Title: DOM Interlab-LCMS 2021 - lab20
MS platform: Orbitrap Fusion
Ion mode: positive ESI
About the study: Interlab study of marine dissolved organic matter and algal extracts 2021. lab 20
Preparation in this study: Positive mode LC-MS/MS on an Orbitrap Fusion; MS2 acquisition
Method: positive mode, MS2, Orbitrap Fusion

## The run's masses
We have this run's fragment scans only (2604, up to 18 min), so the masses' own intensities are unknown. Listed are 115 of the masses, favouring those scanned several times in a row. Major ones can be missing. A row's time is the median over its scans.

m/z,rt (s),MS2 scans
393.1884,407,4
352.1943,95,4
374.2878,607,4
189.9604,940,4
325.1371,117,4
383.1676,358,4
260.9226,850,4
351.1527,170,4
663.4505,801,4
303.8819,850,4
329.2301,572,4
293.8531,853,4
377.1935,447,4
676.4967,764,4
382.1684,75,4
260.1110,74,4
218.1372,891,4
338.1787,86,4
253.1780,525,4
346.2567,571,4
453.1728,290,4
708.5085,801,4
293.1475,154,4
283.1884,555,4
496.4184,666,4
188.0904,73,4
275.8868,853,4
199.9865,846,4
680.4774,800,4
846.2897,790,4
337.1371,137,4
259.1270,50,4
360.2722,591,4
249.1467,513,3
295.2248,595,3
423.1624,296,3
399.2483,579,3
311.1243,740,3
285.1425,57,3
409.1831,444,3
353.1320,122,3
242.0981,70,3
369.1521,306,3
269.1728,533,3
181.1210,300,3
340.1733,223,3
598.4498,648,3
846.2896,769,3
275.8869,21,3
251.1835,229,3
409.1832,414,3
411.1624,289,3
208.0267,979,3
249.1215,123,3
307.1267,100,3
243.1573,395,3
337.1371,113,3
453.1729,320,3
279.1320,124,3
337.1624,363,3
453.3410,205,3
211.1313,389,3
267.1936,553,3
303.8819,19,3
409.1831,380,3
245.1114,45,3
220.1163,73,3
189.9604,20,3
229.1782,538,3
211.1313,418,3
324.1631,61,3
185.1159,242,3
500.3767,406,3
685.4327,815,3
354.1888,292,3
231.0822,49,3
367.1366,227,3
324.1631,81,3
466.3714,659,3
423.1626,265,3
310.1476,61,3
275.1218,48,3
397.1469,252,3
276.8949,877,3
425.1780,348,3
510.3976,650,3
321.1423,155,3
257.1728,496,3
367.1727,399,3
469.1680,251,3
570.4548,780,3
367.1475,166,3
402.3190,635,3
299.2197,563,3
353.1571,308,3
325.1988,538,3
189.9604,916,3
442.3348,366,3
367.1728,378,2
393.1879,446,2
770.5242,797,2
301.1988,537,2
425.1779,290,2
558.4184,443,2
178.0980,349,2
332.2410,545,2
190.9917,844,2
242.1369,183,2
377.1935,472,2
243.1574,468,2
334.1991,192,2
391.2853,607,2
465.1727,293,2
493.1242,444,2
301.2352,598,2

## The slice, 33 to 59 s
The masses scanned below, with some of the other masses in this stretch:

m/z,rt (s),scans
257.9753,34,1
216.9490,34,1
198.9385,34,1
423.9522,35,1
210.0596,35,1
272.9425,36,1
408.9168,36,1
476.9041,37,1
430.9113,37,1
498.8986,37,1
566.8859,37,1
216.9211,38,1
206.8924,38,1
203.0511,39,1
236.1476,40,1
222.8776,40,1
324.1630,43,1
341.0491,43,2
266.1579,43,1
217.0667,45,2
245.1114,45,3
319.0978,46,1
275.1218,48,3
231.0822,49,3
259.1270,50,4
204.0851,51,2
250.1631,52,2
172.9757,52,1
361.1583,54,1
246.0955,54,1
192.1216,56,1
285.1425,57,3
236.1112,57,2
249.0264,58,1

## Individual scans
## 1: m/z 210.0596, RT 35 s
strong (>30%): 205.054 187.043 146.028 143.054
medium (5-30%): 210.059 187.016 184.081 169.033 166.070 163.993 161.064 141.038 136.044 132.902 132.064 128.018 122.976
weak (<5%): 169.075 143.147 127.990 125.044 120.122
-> Losses from the precursor: CO2 to 166.070. By mass alone: 132.064 C5H10NO3+.

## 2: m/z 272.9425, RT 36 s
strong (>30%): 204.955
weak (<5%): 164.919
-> Likely inorganic or metal-containing ion.

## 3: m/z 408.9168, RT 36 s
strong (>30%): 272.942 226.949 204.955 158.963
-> Likely inorganic or metal-containing ion.

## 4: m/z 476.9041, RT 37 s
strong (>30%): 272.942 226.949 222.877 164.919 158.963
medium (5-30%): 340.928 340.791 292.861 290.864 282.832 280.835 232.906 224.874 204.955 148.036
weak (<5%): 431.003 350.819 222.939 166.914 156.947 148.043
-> Likely inorganic or metal-containing ion.

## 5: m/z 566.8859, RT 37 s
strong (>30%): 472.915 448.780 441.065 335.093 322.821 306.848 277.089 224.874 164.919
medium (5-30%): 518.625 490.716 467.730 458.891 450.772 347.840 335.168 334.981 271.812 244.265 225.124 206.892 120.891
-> Likely salt cluster ion.

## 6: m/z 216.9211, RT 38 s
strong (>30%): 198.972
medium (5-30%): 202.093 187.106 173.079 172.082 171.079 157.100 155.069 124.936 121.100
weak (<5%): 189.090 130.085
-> Unknown.

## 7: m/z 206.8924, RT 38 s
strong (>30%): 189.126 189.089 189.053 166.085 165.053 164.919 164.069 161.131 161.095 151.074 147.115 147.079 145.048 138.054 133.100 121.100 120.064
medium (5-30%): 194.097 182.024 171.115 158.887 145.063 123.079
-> Not annotated.

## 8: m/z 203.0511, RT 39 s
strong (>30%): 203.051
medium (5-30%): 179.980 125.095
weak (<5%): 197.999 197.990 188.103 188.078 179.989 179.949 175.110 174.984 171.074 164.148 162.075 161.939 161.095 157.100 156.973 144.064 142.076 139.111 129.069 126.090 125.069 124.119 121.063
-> By mass alone: 129.069 C10H9+.

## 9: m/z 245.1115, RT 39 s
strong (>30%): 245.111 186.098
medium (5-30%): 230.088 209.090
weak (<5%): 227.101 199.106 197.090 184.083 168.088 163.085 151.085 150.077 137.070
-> Likely Palythine, COC1=C(NCC(=O)O)CC(O)(CO)CC1=N (C10H16N2O5, [M+H]+). Class: Carboxylic acids and derivatives.
Ranked candidates for C10H16N2O5 [M+H]+: Palythine, COC1=C(NCC(=O)O)CC(O)(CO)CC1=N: 79%; other: 21%
Peak assignments: 137.070 C7H9N2O+; 151.085 C8H11N2O+ (C2H6O4 lost); 184.083 C8H12N2O3+•; 197.090 C9H13N2O3+ (CH4O2 lost); 199.106 C9H15N2O3+ (CH2O2 lost); 209.090 C10H13N2O3+ (2 H2O lost); 227.101 C10H15N2O4+ (H2O lost); 230.088 C9H14N2O5+•; 245.111 C10H17N2O5+ precursor

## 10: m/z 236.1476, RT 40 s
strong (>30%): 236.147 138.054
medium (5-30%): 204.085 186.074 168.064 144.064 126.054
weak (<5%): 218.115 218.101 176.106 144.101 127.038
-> By mass alone: 144.101 C7H14NO2+.

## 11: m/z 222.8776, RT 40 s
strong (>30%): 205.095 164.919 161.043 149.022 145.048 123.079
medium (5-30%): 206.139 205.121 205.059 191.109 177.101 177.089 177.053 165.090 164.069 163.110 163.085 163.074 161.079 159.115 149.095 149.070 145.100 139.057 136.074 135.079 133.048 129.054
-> No annotation.

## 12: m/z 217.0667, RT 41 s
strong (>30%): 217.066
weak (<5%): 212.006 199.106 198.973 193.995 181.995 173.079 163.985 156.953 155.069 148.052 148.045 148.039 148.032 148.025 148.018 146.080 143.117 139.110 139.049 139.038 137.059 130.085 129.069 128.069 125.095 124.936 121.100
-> Ion formula probably C7H14NaO6+. The call may need more than this one scan.

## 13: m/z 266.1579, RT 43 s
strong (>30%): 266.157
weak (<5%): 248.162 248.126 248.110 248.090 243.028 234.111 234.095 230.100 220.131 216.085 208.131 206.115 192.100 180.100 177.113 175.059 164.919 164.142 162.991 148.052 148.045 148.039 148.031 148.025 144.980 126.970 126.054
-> Ion formula probably C11H24NO6+. The call may need more than this one scan.

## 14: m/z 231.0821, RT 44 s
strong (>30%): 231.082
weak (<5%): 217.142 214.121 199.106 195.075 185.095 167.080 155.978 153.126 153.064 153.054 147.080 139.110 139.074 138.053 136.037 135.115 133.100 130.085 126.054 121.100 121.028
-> Ion formula probably C8H16NaO6+. The call may need more than this one scan.

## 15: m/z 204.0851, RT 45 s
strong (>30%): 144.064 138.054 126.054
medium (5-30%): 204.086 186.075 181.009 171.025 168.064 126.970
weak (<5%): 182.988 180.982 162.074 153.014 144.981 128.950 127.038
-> Likely N-acetylglucosamine, CC(=O)NC1C(O)OC(CO)C(O)C1O or a close isomer (C8H15NO6, [M+H-H2O]+). Class: Organooxygen compounds.
Ranked candidates for C8H15NO6 [M+H-H2O]+: N-acetylglucosamine, CC(=O)NC1C(O)OC(CO)C(O)C1O: 44%; N-Acetyl-D-Mannosamine, CC(=O)NC(C=O)C(O)C(O)C(O)CO: 5%; other: 51%
Peak assignments: 126.054 C6H8NO2+ (C2H6O3 lost); 127.038 C6H7O3+ (C2H7NO2 lost); 138.054 C7H8NO2+; 144.064 C6H10NO3+ (C2H4O2 lost); 168.064 C8H10NO3+ (2 H2O lost); 186.075 C8H12NO4+ (H2O lost); 204.086 C8H14NO5+ precursor

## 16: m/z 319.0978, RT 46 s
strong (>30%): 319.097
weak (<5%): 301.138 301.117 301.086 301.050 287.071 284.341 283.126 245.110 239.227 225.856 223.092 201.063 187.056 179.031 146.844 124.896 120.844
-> Ion formula probably C11H20NaO9+.

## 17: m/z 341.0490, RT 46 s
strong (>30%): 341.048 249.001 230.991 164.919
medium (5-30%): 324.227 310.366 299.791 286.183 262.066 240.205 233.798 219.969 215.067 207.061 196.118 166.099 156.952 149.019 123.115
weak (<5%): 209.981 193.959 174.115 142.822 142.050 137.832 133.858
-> Ion formula probably C9H18NaO10S+.

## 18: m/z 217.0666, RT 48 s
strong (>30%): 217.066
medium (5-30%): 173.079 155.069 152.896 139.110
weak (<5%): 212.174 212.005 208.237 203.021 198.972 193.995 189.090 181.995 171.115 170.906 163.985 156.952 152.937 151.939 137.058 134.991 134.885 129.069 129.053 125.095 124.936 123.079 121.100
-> Ion formula probably C7H14NaO6+. The call may need more than this one scan.

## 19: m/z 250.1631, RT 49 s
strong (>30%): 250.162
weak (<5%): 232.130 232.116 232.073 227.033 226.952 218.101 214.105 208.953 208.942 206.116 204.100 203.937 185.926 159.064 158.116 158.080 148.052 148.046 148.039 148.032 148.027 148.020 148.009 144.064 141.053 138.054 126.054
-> By mass alone: 158.116 C8H16NO2+.

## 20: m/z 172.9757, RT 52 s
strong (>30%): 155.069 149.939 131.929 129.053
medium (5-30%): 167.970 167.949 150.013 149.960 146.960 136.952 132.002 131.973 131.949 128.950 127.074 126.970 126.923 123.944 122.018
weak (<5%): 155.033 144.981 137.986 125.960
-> Likely inorganic or metal-containing ion.

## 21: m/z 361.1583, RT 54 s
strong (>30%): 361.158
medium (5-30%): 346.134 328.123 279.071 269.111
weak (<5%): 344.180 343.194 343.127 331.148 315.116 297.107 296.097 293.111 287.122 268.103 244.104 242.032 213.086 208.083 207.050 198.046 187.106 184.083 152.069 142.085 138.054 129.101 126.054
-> C15H25N2O8+; most likely C15H24N2O8 as [M+H]+. No structure assigned. Class: Carboxylic acids and derivatives.
Peak assignments: 126.054 C6H8NO2+; 129.101 C6H13N2O+; 138.054 C7H8NO2+; 142.085 C7H12NO2+; 152.069 C8H10NO2+; 187.106 C8H15N2O3+; 213.086 C9H13N2O4+; 244.104 C10H16N2O5+•; 268.103 C12H16N2O5+•; 269.111 C12H17N2O5+ (C3H8O3 lost); 279.071 C13H13NO6+•; 287.122 C12H19N2O6+ (C3H6O2 lost); 293.111 C14H17N2O5+; 296.097 C13H16N2O6+•; 315.116 C13H19N2O7+ (C2H6O lost); 328.123 C14H20N2O7+•; 331.148 C14H23N2O7+ (CH2O lost); 346.134 C14H22N2O8+•; 361.158 C15H25N2O8+ precursor

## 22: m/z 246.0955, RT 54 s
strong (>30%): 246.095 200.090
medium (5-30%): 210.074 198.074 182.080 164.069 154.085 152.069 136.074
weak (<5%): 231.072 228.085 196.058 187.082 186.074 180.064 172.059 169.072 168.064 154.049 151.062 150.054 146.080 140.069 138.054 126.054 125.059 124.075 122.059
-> Tentatively Mycosporine glycine, COC1=C(NCC(=O)O)CC(O)(CO)CC1=O (C10H15NO6, [M+H]+). Class: Carboxylic acids and derivatives.
Ranked candidates for C10H15NO6 [M+H]+: Mycosporine glycine, COC1=C(NCC(=O)O)CC(O)(CO)CC1=O: 53%; other: 47%
Peak assignments: 122.059 C7H8NO+; 124.075 C7H10NO+; 125.059 C7H9O2+; 126.054 C6H8NO2+; 136.074 C8H10NO+; 138.054 C7H8NO2+; 140.069 C7H10NO2+; 146.080 C6H12NO3+; 150.054 C8H8NO2+; 152.069 C8H10NO2+ (C2H6O4 lost); 154.049 C7H8NO3+ (C3H8O3 lost); 154.085 C8H12NO2+ (C2H4O4 lost); 164.069 C9H10NO2+; 168.064 C8H10NO3+ (C2H6O3 lost); 172.059 C7H10NO4+ (C3H6O2 lost); 180.064 C9H10NO3+; 182.080 C9H12NO3+ (CH2O2 + H2O lost); 186.074 C8H12NO4+ (C2H4O2 lost); 196.058 C9H10NO4+; 198.074 C9H12NO4+ (CH4O2 lost); 200.090 C9H14NO4+ (CH2O2 lost); 210.074 C10H12NO4+ (2 H2O lost); 228.085 C10H14NO5+ (H2O lost); 246.095 C10H16NO6+ precursor

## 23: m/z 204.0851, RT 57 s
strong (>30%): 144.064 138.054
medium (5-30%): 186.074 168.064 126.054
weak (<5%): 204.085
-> The ion is C8H14NO5+. Class: Organooxygen compounds. Possibly formed in the source.
Peak assignments: 126.054 C6H8NO2+ (C2H6O3 lost); 138.054 C7H8NO2+; 144.064 C6H10NO3+ (C2H4O2 lost); 168.064 C8H10NO3+ (2 H2O lost); 186.074 C8H12NO4+ (H2O lost); 204.085 C8H14NO5+ precursor

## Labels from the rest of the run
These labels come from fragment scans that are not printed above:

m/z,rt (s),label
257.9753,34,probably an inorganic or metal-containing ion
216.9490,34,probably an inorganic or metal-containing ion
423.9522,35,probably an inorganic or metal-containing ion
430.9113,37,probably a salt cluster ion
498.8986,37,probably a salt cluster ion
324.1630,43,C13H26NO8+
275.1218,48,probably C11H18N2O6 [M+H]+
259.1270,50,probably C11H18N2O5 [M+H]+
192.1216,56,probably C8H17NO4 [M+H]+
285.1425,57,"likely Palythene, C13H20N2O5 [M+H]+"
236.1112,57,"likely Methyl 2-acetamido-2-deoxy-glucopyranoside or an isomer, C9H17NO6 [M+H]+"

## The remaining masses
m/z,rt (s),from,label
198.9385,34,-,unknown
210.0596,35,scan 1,unknown
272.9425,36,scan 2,probably an inorganic or metal-containing ion
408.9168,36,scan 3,probably an inorganic or metal-containing ion
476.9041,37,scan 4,probably an inorganic or metal-containing ion
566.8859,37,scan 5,probably a salt cluster ion
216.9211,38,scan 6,unknown
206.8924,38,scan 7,unknown
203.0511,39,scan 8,unknown
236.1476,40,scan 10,unknown
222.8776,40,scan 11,unknown
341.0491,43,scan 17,tentatively C9H18NaO10S+
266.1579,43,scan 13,tentatively C11H24NO6+
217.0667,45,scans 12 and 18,tentatively C7H14NaO6+
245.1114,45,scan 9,"likely Palythine, C10H16N2O5 [M+H]+"
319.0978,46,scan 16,tentatively C11H20NaO9+
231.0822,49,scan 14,tentatively C8H16NaO6+
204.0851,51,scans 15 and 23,"likely N-acetylglucosamine or an isomer, C8H15NO6 [M+H-H2O]+"
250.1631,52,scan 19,unknown
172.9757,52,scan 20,probably an inorganic or metal-containing ion
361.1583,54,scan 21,probably C15H24N2O8 [M+H]+
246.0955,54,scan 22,"tentatively Mycosporine glycine, C10H15NO6 [M+H]+"
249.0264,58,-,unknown